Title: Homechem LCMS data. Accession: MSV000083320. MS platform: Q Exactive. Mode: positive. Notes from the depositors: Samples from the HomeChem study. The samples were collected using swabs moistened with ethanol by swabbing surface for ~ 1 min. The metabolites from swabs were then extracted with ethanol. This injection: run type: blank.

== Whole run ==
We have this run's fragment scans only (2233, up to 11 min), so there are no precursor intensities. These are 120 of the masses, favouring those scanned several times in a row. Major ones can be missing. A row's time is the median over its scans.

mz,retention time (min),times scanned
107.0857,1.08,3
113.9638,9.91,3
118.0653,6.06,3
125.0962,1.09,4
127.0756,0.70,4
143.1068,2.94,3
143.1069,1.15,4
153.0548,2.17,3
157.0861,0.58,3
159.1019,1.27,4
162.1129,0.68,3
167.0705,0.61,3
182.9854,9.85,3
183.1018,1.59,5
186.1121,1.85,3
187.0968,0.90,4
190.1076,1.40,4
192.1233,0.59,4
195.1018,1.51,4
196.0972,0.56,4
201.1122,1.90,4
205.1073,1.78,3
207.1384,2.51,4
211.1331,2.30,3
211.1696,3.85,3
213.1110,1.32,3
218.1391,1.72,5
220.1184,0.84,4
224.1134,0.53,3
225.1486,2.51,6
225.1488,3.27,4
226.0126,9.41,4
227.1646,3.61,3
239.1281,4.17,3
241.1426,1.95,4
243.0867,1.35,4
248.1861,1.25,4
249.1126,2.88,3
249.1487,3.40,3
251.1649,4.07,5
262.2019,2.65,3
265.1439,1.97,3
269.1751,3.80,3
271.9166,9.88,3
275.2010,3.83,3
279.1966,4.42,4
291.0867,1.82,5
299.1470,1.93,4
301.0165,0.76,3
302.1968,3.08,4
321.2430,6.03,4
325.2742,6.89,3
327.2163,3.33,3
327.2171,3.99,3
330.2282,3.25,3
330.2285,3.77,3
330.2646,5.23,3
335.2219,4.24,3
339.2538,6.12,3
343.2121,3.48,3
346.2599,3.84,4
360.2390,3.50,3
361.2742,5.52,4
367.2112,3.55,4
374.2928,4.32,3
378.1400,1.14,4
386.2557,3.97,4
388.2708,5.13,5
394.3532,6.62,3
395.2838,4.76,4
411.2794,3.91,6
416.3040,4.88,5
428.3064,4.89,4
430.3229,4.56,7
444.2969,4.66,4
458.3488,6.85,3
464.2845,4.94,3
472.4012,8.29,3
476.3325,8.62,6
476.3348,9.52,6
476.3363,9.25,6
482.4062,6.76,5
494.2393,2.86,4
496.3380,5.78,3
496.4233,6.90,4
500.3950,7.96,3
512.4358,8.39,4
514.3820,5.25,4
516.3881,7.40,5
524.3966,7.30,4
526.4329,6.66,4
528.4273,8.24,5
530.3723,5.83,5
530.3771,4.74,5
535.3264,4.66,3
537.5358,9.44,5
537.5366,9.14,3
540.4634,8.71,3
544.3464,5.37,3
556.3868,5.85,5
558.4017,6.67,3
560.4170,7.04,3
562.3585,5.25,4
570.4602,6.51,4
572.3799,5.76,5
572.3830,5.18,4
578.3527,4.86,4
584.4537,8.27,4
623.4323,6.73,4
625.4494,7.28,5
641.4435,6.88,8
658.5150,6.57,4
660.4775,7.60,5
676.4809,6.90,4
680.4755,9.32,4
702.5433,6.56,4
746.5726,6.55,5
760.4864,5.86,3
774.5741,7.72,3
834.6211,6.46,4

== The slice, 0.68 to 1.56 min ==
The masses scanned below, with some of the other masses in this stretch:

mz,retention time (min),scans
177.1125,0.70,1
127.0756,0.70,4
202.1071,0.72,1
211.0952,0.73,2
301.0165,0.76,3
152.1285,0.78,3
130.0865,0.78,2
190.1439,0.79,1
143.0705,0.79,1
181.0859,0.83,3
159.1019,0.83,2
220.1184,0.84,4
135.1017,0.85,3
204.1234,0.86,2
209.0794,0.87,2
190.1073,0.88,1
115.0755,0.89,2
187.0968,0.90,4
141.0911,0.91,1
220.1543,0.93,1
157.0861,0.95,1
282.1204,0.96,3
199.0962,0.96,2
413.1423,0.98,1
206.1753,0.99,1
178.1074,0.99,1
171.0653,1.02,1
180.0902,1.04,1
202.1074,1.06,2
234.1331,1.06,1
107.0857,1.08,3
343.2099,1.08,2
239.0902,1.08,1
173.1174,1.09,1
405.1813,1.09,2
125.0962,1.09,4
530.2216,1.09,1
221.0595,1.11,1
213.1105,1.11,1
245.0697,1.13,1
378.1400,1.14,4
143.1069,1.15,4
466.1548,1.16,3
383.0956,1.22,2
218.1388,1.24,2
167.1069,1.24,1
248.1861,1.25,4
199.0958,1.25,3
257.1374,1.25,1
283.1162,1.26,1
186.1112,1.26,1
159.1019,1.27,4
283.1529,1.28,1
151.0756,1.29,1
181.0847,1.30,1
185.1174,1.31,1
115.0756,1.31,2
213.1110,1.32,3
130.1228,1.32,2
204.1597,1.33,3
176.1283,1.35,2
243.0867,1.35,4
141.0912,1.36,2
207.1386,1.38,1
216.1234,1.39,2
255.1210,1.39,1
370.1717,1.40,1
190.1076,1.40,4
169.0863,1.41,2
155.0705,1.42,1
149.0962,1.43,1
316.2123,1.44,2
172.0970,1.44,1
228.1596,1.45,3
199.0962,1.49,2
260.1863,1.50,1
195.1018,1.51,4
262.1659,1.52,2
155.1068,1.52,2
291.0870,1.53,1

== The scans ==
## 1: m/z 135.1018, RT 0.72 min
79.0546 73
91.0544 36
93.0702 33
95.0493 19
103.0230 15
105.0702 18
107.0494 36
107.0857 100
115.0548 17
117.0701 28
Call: Ion formula C6H15O3+; adduct and structure open.

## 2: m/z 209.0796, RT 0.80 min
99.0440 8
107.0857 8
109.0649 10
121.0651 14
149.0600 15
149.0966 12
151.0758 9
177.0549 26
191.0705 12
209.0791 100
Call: C9H14NaO4+; most likely C9H14O4 as [M+Na]+. No structure assigned. Another ion of the same compound would help confirm this. Estimated probability 0.71.
Peaks:
99.0440 = C5H7O2+ (C4H7NaO2 lost)
107.0857 = C8H11+ (CH3NaO4 lost)
109.0649 = C7H9O+ (C2H5NaO3 lost)
121.0651 = C8H9O+
149.0600 = C9H9O2+
151.0758 = C9H11O2+
209.0791 = C9H14NaO4+ (precursor)

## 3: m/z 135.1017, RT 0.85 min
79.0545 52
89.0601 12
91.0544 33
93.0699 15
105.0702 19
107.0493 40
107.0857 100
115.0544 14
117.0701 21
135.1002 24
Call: Ion formula C6H15O3+; adduct and structure open.

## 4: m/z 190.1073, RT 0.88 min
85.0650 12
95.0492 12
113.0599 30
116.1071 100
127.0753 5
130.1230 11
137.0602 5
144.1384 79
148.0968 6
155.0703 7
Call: Ion formula C8H16NO4+; adduct and structure open. Estimated probability 0.99.
Peaks:
85.0650 = C5H9O+ (C3H7NO3 lost)
95.0492 = C6H7O+
113.0599 = C6H9O2+ (C2H7NO2 lost)
127.0753 = C7H11O2+ (CH5NO2 lost)
137.0602 = C8H9O2+ (2 H2O + NH3 lost)
155.0703 = C8H11O3+ (H2O + NH3 lost)

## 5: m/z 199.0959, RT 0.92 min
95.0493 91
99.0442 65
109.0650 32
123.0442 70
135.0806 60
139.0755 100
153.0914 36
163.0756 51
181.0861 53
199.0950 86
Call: Neutral losses: H2O to 181.0861, 2 H2O to 163.0756, CH2O2 to 153.0914, C2H4O2 to 139.0755. Small ions: 123.0442 C7H7O2+, 109.0650 C7H9O+, 99.0442 C5H7O2+, 95.0493 C6H7O+.

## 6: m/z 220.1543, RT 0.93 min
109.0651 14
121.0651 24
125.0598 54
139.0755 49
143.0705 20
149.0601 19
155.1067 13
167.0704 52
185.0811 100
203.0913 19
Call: C10H22NO4+; most likely C10H18O4 as [M+NH4]+. No structure assigned.

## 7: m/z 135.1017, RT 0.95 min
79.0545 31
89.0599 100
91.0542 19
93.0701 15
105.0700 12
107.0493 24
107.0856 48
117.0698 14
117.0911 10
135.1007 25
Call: [M+H]+ of C6H14O3; best candidate, uncertain: 2-(2-Ethoxyethoxy)ethanol, CCOCCOCCO.

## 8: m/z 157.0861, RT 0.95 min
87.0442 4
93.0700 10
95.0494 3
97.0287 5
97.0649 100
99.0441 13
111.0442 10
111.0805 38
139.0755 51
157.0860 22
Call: C8H13O3+; most likely C8H12O3 as [M+H]+. No structure assigned. A better scan would help confirm this. Estimated probability 0.76.
Peaks:
93.0700 = C7H9+ (CH2O2 + H2O lost)
97.0287 = C5H5O2+ (C3H8O lost)
97.0649 = C6H9O+ (C2H4O2 lost)
99.0441 = C5H7O2+ (C3H6O lost)
111.0442 = C6H7O2+ (C2H6O lost)
111.0805 = C7H11O+ (CH2O2 lost)
139.0755 = C8H11O2+ (H2O lost)
157.0860 = C8H13O3+ (precursor)

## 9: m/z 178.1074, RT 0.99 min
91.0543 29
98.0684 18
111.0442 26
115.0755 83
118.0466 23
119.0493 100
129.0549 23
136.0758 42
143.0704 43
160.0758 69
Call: Ion formula probably C7H16NO4+.

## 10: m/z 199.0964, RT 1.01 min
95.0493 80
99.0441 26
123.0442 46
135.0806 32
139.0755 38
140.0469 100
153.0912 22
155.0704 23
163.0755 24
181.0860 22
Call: Ion formula C10H15O4+; adduct and structure open. A better scan would help confirm this. Estimated probability 0.96.
Peaks:
95.0493 = C6H7O+ (C4H8O3 lost)
99.0441 = C5H7O2+ (C5H8O2 lost)
123.0442 = C7H7O2+ (C3H8O2 lost)
139.0755 = C8H11O2+ (C2H4O2 lost)
140.0469 = C7H8O3+•
153.0912 = C9H13O2+ (CH2O2 lost)
155.0704 = C8H11O3+ (C2H4O lost)
163.0755 = C10H11O2+ (2 H2O lost)
181.0860 = C10H13O3+ (H2O lost)

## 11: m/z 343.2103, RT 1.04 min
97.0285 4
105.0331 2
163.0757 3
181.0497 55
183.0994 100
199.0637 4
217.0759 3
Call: Ion formula probably C16H32NaO6+. Estimated probability 0.85.
Peaks:
183.0994 = C8H16NaO3+ (C8H16O3 lost)

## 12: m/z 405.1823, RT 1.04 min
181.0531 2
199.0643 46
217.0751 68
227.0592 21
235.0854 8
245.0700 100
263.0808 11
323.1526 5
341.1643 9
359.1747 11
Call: Formula candidates: C21H26FN2O5+, score 0.45.

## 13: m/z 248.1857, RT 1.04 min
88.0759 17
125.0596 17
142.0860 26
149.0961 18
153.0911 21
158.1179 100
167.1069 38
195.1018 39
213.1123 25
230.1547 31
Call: Ion formula probably C12H26NO4+. A better scan would help confirm this. Estimated probability 0.86.
Peaks:
88.0759 = C4H10NO+ (C8H16O3 lost)
125.0596 = C7H9O2+
153.0911 = C9H13O2+
158.1179 = C8H16NO2+ (C4H10O2 lost)
167.1069 = C10H15O2+

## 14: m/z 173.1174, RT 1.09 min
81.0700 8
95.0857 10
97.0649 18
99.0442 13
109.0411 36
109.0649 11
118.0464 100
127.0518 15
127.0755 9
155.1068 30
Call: C9H17O3+; most likely C9H16O3 as [M+H]+. No structure assigned. Much of the strong signal is not assigned to this ion.

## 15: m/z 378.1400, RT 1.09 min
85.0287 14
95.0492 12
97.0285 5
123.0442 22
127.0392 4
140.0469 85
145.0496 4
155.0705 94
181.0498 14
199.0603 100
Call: [M+NH4]+ of C15H20O10: Glucosyringic acid, COc1cc(C(=O)O)cc(OC)c1OC1OC(CO)C(O)C(O)C1O, or an isomer much like it. Estimated probability 0.94.
Peaks:
85.0287 = C4H5O2+
95.0492 = C6H7O+
97.0285 = C5H5O2+
123.0442 = C7H7O2+
127.0392 = C6H7O3+
140.0469 = C7H8O3+•
145.0496 = C6H9O4+
155.0705 = C8H11O3+
181.0498 = C9H9O4+ (C6H15NO6 lost)
199.0603 = C9H11O5+ (C6H13NO5 lost)
Chance of each structure for C15H20O10 [M+NH4]+:
Glucosyringic acid, COc1cc(C(=O)O)cc(OC)c1OC1OC(CO)C(O)C(O)C1O: 40%
Benzoic acid + 1O, 2MeO, O-Hex, COc1cc(C(=O)OC2OC(CO)C(O)C(O)C2O)cc(OC)c1O: 12%
other: 48%

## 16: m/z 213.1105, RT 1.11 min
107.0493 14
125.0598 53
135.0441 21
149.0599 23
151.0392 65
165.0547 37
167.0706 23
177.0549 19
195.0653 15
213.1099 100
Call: Ion formula probably C9H18NaO4+. A better scan would help confirm this. Much of the strong signal is not assigned to this ion.

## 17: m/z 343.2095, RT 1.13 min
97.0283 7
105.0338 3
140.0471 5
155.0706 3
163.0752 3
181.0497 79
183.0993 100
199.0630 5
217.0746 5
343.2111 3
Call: Ion formula C16H32NaO6+; adduct and structure open. Estimated probability 0.99.
Peaks:
97.0283 = C5H5O2+
183.0993 = C8H16NaO3+ (C8H16O3 lost)
343.2111 = C16H32NaO6+ (precursor)

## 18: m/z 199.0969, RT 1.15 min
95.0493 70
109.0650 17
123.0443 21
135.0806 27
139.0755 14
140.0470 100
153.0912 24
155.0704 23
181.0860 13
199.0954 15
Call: C10H15O4+; most likely C10H14O4 as [M+H]+. No structure assigned. A better scan would help confirm this. Estimated probability 0.81.
Peaks:
95.0493 = C6H7O+ (C4H8O3 lost)
109.0650 = C7H9O+ (C3H6O3 lost)
123.0443 = C7H7O2+ (C3H8O2 lost)
139.0755 = C8H11O2+ (C2H4O2 lost)
140.0470 = C7H8O3+•
153.0912 = C9H13O2+ (CH2O2 lost)
155.0704 = C8H11O3+ (C2H4O lost)
181.0860 = C10H13O3+ (H2O lost)
199.0954 = C10H15O4+ (precursor)

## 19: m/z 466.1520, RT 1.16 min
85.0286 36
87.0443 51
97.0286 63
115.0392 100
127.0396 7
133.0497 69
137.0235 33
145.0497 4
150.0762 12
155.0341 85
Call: Formula candidates: C25H24NO8+, score 0.21. Small ions: 127.0396 C6H7O3+, 115.0392 C5H7O3+, 97.0286 C5H5O2+, 87.0443 C4H7O2+, 85.0286 C4H5O2+.

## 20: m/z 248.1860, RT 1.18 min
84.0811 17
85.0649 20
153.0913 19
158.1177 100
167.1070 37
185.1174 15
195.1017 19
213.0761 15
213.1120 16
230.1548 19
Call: Ion formula probably C12H26NO4+. A better scan would help confirm this. Estimated probability 0.83.
Peaks:
85.0649 = C5H9O+ (C7H17NO3 lost)
153.0913 = C9H13O2+
158.1177 = C8H16NO2+ (C4H10O2 lost)
167.1070 = C10H15O2+
185.1174 = C10H17O3+

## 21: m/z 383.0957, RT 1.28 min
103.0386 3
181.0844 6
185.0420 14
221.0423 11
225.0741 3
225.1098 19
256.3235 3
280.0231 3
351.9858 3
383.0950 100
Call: Appears at about the same time as scan 15, and the two masses fit one molecule, C15H20O10, as [M+NH4]+ there and [M+Na]+ here. The ion is then C15H20NaO10+.
Peaks:
103.0386 = C4H7O3+
181.0844 = C8H14NaO3+
185.0420 = C6H10NaO5+ (C9H10O5 lost)
221.0423 = C9H10NaO5+ (C6H10O5 lost)
225.0741 = C9H14NaO5+ (C6H6O5 lost)
383.0950 = C15H20NaO10+ (precursor)

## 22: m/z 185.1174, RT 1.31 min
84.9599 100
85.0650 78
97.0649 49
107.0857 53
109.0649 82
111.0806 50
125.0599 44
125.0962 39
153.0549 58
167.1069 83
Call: C10H17O3+; most likely C10H16O3 as [M+H]+. No structure assigned. Estimated probability 0.83.
Peaks:
85.0650 = C5H9O+ (C5H8O2 lost)
97.0649 = C6H9O+ (C4H8O2 lost)
107.0857 = C8H11+ (C2H6O3 lost)
109.0649 = C7H9O+ (C3H8O2 lost)
111.0806 = C7H11O+ (C3H6O2 lost)
125.0599 = C7H9O2+ (C3H8O lost)
167.1069 = C10H15O2+ (H2O lost)

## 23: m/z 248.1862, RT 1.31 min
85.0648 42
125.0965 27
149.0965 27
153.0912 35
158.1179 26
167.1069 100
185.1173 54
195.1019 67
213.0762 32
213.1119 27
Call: Ion formula probably C12H26NO4+. Estimated probability 0.85.
Peaks:
85.0648 = C5H9O+ (C7H17NO3 lost)
153.0912 = C9H13O2+
158.1179 = C8H16NO2+ (C4H10O2 lost)
167.1069 = C10H15O2+
185.1173 = C10H17O3+

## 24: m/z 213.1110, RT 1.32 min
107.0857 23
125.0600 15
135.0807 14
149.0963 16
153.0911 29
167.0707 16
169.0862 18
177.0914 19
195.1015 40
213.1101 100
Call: Ion formula probably C9H18NaO4+. This spectrum alone may not be enough to confirm it.

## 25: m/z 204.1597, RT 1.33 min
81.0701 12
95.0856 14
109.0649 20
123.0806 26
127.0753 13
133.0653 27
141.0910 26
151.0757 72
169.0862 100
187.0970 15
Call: C10H22NO3+; most likely C10H18O3 as [M+NH4]+. No structure assigned. Much of the strong signal is not assigned to this ion.

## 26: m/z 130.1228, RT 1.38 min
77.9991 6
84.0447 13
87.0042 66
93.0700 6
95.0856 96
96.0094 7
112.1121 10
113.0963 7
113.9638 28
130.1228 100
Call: Ion formula C7H16NO+; adduct and structure open.

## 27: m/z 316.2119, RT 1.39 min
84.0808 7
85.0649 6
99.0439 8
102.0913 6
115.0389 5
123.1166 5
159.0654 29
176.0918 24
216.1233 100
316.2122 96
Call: [M+H]+ of C16H29NO5; best candidate, uncertain: COC(=O)CCC(=O)OCCN1C(C)(C)CC(O)CC1(C)C. Estimated probability 0.66.
Peaks:
84.0808 = C5H10N+
85.0649 = C5H9O+
99.0439 = C5H7O2+
102.0913 = C5H12NO+
115.0389 = C5H7O3+
123.1166 = C9H15+ (C7H15NO5 lost)
159.0654 = C7H11O4+ (C9H19NO lost)
176.0918 = C7H14NO4+ (C9H16O lost)
216.1233 = C10H18NO4+ (C6H12O lost)
316.2122 = C16H30NO5+ (precursor)
Chance of each structure for C16H29NO5 [M+H]+:
COC(=O)CCC(=O)OCCN1C(C)(C)CC(O)CC1(C)C: 66%
C=C(CC(=O)OC)OOCCN1C(C)(C)CC(O)CC1(C)C: 6%
COC(=O)CCC(=O)OCCN1C(C)(C)CCC(O)C1(C)C: 3%
other: 25%

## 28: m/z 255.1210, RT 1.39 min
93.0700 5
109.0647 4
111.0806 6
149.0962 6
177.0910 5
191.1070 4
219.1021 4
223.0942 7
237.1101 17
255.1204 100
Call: Ion formula probably C11H20NaO5+. Estimated probability 0.57.
Peaks:
93.0700 = C7H9+
109.0647 = C7H9O+
111.0806 = C7H11O+ (C4H9NaO4 lost)
177.0910 = C11H13O2+
223.0942 = C10H16NaO4+ (CH4O lost)
237.1101 = C11H18NaO4+ (H2O lost)
255.1204 = C11H20NaO5+ (precursor)

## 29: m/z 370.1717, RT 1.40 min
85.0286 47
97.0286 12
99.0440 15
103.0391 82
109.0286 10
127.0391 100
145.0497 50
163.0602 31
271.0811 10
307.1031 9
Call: C14H28NO10+; most likely C14H24O10 as [M+NH4]+. No structure assigned. Estimated probability 1.00. Class: Saccharolipids.
Peaks:
85.0286 = C4H5O2+
97.0286 = C5H5O2+
99.0440 = C5H7O2+
103.0391 = C4H7O3+
109.0286 = C6H5O2+
127.0391 = C6H7O3+
145.0497 = C6H9O4+
163.0602 = C6H11O5+
271.0811 = C12H15O7+
307.1031 = C12H19O9+
Chance of each structure for C14H24O10 [M+NH4]+:
CCOC1OC(COC(=O)CC(C)(O)CC(=O)O)C(O)C(O)C1O: 23%
CCOC1OC(CO)C(OC(=O)CC(C)(O)CC(=O)O)C(O)C1O: 7%
other: 70%

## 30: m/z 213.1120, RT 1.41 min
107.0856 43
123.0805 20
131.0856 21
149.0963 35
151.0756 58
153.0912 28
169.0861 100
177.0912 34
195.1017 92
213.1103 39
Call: Ion formula probably C11H17O4+. A better scan would help confirm this. Estimated probability 0.71.
Peaks:
107.0856 = C8H11+ (C3H6O4 lost)
131.0856 = C10H11+
151.0756 = C9H11O2+ (C2H6O2 lost)
153.0912 = C9H13O2+ (C2H4O2 lost)
169.0861 = C9H13O3+ (C2H4O lost)
177.0912 = C11H13O2+ (2 H2O lost)
195.1017 = C11H15O3+ (H2O lost)
213.1103 = C11H17O4+ (precursor)

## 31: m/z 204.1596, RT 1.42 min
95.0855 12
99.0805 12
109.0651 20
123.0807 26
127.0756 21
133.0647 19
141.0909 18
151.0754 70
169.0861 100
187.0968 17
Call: C10H22NO3+; most likely C10H18O3 as [M+NH4]+. No structure assigned. Much of the strong signal is not assigned to this ion.

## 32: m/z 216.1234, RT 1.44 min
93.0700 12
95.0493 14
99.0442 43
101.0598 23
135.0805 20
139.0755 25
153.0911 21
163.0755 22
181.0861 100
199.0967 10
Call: Ion formula C10H18NO4+; adduct and structure open. Estimated probability 1.00.
Peaks:
93.0700 = C7H9+ (C3H9NO4 lost)
95.0493 = C6H7O+ (C4H11NO3 lost)
99.0442 = C5H7O2+ (C5H11NO2 lost)
101.0598 = C5H9O2+ (C5H9NO2 lost)
139.0755 = C8H11O2+ (C2H7NO2 lost)
153.0911 = C9H13O2+ (CH5NO2 lost)
163.0755 = C10H11O2+ (2 H2O + NH3 lost)
181.0861 = C10H13O3+ (H2O + NH3 lost)
199.0967 = C10H15O4+ (NH3 lost)

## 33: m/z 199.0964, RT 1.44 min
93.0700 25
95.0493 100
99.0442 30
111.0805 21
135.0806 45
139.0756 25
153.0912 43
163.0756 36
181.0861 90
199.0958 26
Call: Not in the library, but it fragments like 7,8-dihydroxy-3,5,7-trimethyl-8,8a-dihydro-1H-isochromen-6(7H)-one (CC1=CC2=C(C)C(=O)C(C)(O)C(O)C2CO1) offset by -26.0157 = -C2H2. Formula C10H14O4, [M+H]+. Treat the relationship as a lead only.
Peaks:
93.0700 = C7H9+ (C3H6O4 lost)
95.0493 = C6H7O+ (C4H8O3 lost)
111.0805 = C7H11O+ (C3H4O3 lost)
139.0756 = C8H11O2+ (C2H4O2 lost)
153.0912 = C9H13O2+ (CH2O2 lost)
163.0756 = C10H11O2+ (2 H2O lost)
181.0861 = C10H13O3+ (H2O lost)
199.0958 = C10H15O4+ (precursor)

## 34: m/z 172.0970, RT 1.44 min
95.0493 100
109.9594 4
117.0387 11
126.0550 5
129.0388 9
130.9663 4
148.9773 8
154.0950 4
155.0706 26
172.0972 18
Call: Ion formula C8H14NO3+; adduct and structure open. Estimated probability 0.99.
Peaks:
95.0493 = C6H7O+ (C2H7NO2 lost)
126.0550 = C6H8NO2+ (C2H6O lost)
155.0706 = C8H11O3+ (NH3 lost)
172.0972 = C8H14NO3+ (precursor)

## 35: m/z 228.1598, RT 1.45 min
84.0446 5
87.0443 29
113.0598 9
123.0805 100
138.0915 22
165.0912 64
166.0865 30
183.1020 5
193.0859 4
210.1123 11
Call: Ion formula C12H22NO3+; adduct and structure open. Estimated probability 0.99.
Peaks:
84.0446 = C4H6NO+ (C8H16O2 lost)
87.0443 = C4H7O2+ (C8H15NO lost)
113.0598 = C6H9O2+ (C6H13NO lost)
138.0915 = C8H12NO+ (C4H10O2 lost)
165.0912 = C10H13O2+
166.0865 = C9H12NO2+
183.1020 = C10H15O3+ (C2H7N lost)

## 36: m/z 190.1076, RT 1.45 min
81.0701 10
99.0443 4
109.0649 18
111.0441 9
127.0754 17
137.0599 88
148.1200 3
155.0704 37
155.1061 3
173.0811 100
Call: Ion formula C8H16NO4+; adduct and structure open. Estimated probability 1.00.
Peaks:
81.0701 = C6H9+ (C2H7NO4 lost)
99.0443 = C5H7O2+ (C3H9NO2 lost)
109.0649 = C7H9O+
111.0441 = C6H7O2+
127.0754 = C7H11O2+ (CH5NO2 lost)
137.0599 = C8H9O2+ (2 H2O + NH3 lost)
155.0704 = C8H11O3+ (H2O + NH3 lost)
173.0811 = C8H13O4+ (NH3 lost)

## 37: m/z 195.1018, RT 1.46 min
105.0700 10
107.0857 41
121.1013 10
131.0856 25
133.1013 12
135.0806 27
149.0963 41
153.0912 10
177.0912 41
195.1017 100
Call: Ion formula C11H15O3+; adduct and structure open. Estimated probability 1.00.
Peaks:
105.0700 = C8H9+ (C3H6O3 lost)
107.0857 = C8H11+ (C3H4O3 lost)
131.0856 = C10H11+ (CH2O2 + H2O lost)
153.0912 = C9H13O2+ (C2H2O lost)
177.0912 = C11H13O2+ (H2O lost)
195.1017 = C11H15O3+ (precursor)

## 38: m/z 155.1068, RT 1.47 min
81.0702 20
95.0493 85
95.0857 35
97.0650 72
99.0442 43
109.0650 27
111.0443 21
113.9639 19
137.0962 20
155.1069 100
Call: Ion formula C9H15O2+; adduct and structure open. Estimated probability 1.00.
Peaks:
81.0702 = C6H9+ (C3H6O2 lost)
95.0493 = C6H7O+ (C3H8O lost)
95.0857 = C7H11+ (C2H4O2 lost)
97.0650 = C6H9O+ (C3H6O lost)
99.0442 = C5H7O2+ (C4H8 lost)
109.0650 = C7H9O+ (C2H6O lost)
111.0443 = C6H7O2+ (C3H8 lost)
137.0962 = C9H13O+ (H2O lost)
155.1069 = C9H15O2+ (precursor)

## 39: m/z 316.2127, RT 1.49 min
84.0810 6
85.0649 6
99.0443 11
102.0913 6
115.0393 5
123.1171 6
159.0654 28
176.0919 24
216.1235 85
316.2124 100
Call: [M+H]+ of C16H29NO5; best candidate, uncertain: COC(=O)CCC(=O)OCCN1C(C)(C)CC(O)CC1(C)C. Estimated probability 0.65.
Peaks:
84.0810 = C5H10N+
85.0649 = C5H9O+
99.0443 = C5H7O2+
102.0913 = C5H12NO+
115.0393 = C5H7O3+
123.1171 = C9H15+ (C7H15NO5 lost)
159.0654 = C7H11O4+ (C9H19NO lost)
176.0919 = C7H14NO4+ (C9H16O lost)
216.1235 = C10H18NO4+ (C6H12O lost)
316.2124 = C16H30NO5+ (precursor)
Chance of each structure for C16H29NO5 [M+H]+:
COC(=O)CCC(=O)OCCN1C(C)(C)CC(O)CC1(C)C: 65%
C=C(CC(=O)OC)OOCCN1C(C)(C)CC(O)CC1(C)C: 6%
COC(=O)CCC(=O)OCCN1C(C)(C)CCC(O)C1(C)C: 3%
other: 26%

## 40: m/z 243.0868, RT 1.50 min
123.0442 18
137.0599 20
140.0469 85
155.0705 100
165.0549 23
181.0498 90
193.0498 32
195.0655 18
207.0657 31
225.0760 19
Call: C11H15O6+; most likely C11H14O6 as [M+H]+. No structure assigned. Estimated probability 1.00.
Peaks:
123.0442 = C7H7O2+ (C4H8O4 lost)
137.0599 = C8H9O2+ (C3H6O4 lost)
140.0469 = C7H8O3+•
155.0705 = C8H11O3+ (C3H4O3 lost)
165.0549 = C9H9O3+ (C2H6O3 lost)
181.0498 = C9H9O4+ (C2H6O2 lost)
193.0498 = C10H9O4+
195.0655 = C10H11O4+ (CH4O2 lost)
207.0657 = C11H11O4+ (2 H2O lost)
225.0760 = C11H13O5+ (H2O lost)
Chance of each structure for C11H14O6 [M+H]+:
2,3-dihydroxy-1-(4-hydroxy-3,5-dimethoxyphenyl)propan-1-one, COc1cc(C(=O)C(O)CO)cc(OC)c1O: 48%
methyl 2-hydroxy-2-(4-hydroxy-3,5-dimethoxyphenyl)acetate, COC(=O)C(O)c1cc(OC)c(O)c(OC)c1: 4%
other: 48%

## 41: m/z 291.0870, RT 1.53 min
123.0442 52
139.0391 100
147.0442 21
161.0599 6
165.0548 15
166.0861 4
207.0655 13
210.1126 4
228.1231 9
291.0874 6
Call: [M+H]+ of epicatechin (C15H14O6); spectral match. Oc1cc(O)c2c(c1)OC(c1ccc(O)c(O)c1)C(O)C2 Alternative with the same formula: 3`,4,4`,5,7-Pentahydroxyflavan (Oc1cc(O)c2c(c1)OC(c1ccc(O)c(O)c1)CC2O).
Peaks:
123.0442 = C7H7O2+ (C8H8O4 lost)
139.0391 = C7H7O3+ (C8H8O3 lost)
147.0442 = C9H7O2+ (C6H8O4 lost)
161.0599 = C10H9O2+ (C5H6O4 lost)
165.0548 = C9H9O3+ (C6H6O3 lost)
207.0655 = C11H11O4+ (C4H4O2 lost)
291.0874 = C15H15O6+ (precursor)

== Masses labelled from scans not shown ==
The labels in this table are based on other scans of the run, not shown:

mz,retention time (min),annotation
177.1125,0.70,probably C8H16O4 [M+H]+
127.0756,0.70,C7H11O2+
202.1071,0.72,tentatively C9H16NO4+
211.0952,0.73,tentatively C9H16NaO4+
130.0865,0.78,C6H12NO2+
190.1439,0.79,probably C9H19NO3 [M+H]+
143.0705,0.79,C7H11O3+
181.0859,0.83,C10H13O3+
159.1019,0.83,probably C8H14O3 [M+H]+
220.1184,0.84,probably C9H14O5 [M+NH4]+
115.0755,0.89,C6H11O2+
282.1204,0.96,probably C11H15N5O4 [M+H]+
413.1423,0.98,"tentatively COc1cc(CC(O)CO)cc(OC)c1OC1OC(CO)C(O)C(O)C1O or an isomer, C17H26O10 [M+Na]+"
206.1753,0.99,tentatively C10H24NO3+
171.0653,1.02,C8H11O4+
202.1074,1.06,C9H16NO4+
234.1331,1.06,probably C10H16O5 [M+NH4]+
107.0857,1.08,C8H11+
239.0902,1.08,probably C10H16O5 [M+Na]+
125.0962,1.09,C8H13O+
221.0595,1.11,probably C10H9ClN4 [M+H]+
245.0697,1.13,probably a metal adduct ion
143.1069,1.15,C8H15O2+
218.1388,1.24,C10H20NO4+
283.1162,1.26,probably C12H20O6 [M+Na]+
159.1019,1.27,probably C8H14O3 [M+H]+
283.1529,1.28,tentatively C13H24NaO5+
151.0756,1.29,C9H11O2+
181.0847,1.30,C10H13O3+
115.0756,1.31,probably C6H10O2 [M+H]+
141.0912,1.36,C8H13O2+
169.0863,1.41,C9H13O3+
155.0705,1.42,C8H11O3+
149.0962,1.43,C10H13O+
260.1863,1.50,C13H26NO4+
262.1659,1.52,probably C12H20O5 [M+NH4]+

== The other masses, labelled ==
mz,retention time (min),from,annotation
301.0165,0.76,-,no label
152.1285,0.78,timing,"probably [M+NH4]+ of the molecule that gives 135.1017 (tentatively 2-(2-Ethoxyethoxy)ethanol), usually a lab contaminant"
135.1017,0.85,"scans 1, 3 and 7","tentatively 2-(2-Ethoxyethoxy)ethanol, C6H14O3 [M+H]+, usually a lab contaminant"
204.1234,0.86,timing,probably [M+NH4]+ of the molecule that gives 209.0794 (C9H14O4)
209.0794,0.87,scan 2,probably C9H14O4 [M+Na]+
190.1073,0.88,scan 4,C8H16NO4+
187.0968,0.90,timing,probably [M+H]+ of the molecule that gives 209.0794 (C9H14O4)
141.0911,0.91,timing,probably [M+H-H2O]+ of the molecule that gives 159.1019 (C8H14O3)
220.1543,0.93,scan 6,probably C10H18O4 [M+NH4]+
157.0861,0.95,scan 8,probably C8H12O3 [M+H]+
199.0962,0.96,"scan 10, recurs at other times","probably C10H15O4+ (perhaps background, or a peak's tail)"
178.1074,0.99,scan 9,tentatively C7H16NO4+
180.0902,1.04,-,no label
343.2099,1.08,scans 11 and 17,tentatively C16H32NaO6+
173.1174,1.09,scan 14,probably C9H16O3 [M+H]+ (the spectrum may be mixed)
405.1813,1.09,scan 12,no label
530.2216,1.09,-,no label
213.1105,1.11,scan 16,tentatively C9H18NaO4+ (the spectrum may be mixed)
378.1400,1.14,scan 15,"Glucosyringic acid or an isomer, C15H20O10 [M+NH4]+"
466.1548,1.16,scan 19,no label
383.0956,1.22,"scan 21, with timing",probably [M+Na]+ of the molecule that gives 378.1400 (Glucosyringic acid or an isomer)
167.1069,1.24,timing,probably [M+H-H2O]+ of the molecule that gives 185.1174 (C10H16O3)
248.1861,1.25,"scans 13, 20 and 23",tentatively C12H26NO4+
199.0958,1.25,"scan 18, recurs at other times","probably C10H14O4 [M+H]+ (perhaps background, or a peak's tail)"
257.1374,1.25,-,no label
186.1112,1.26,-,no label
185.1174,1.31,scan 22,probably C10H16O3 [M+H]+
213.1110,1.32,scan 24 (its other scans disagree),tentatively C9H18NaO4+
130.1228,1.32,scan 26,probably C7H16NO+
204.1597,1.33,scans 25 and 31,probably C10H18O3 [M+NH4]+ (the spectrum may be mixed)
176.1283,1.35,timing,probably [M+NH4]+ of the molecule that gives 159.1019 (C8H14O3)
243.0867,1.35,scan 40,probably C11H14O6 [M+H]+
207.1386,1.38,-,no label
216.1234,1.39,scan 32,C10H18NO4+
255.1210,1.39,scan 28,tentatively C11H20NaO5+
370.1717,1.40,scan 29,probably C14H24O10 [M+NH4]+
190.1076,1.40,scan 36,C8H16NO4+
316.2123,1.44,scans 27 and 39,"tentatively COC(=O)CCC(=O)OCCN1C(C)(C)CC(O)CC1(C)C, C16H29NO5 [M+H]+, usually a lab contaminant"
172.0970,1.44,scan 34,C8H14NO3+
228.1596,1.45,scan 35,C12H22NO3+
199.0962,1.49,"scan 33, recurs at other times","probably C10H14O4 [M+H]+ (perhaps background, or a peak's tail)"
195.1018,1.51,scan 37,C11H15O3+
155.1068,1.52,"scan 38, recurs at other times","C9H15O2+ (perhaps background, or a peak's tail)"
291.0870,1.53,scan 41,"putatively epicatechin or an isomer, C15H14O6 [M+H]+"

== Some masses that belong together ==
- At 0.83 min, 2 masses probably come from one molecule, C8H14O3: 159.1019 [M+H]+ and 141.0911 [M+H-H2O]+.
- At 0.85 min, 2 masses probably come from one molecule, tentatively 2-(2-Ethoxyethoxy)ethanol (C6H14O3), usually a lab contaminant: 135.1017 [M+H]+ and 152.1285 [M+NH4]+.
- At 0.87 min, 3 masses probably come from one molecule, C9H14O4: 209.0794 [M+Na]+, 187.0968 [M+H]+ and 204.1234 [M+NH4]+.
- At 1.14 min, 2 masses probably come from one molecule, Glucosyringic acid or an isomer (C15H20O10): 378.1400 [M+NH4]+ and 383.0956 [M+Na]+.
- At 1.27 min, 2 masses probably come from one molecule, C8H14O3: 159.1019 [M+H]+ and 176.1283 [M+NH4]+.
- At 1.31 min, 2 masses probably come from one molecule, C10H16O3: 185.1174 [M+H]+ and 167.1069 [M+H-H2O]+.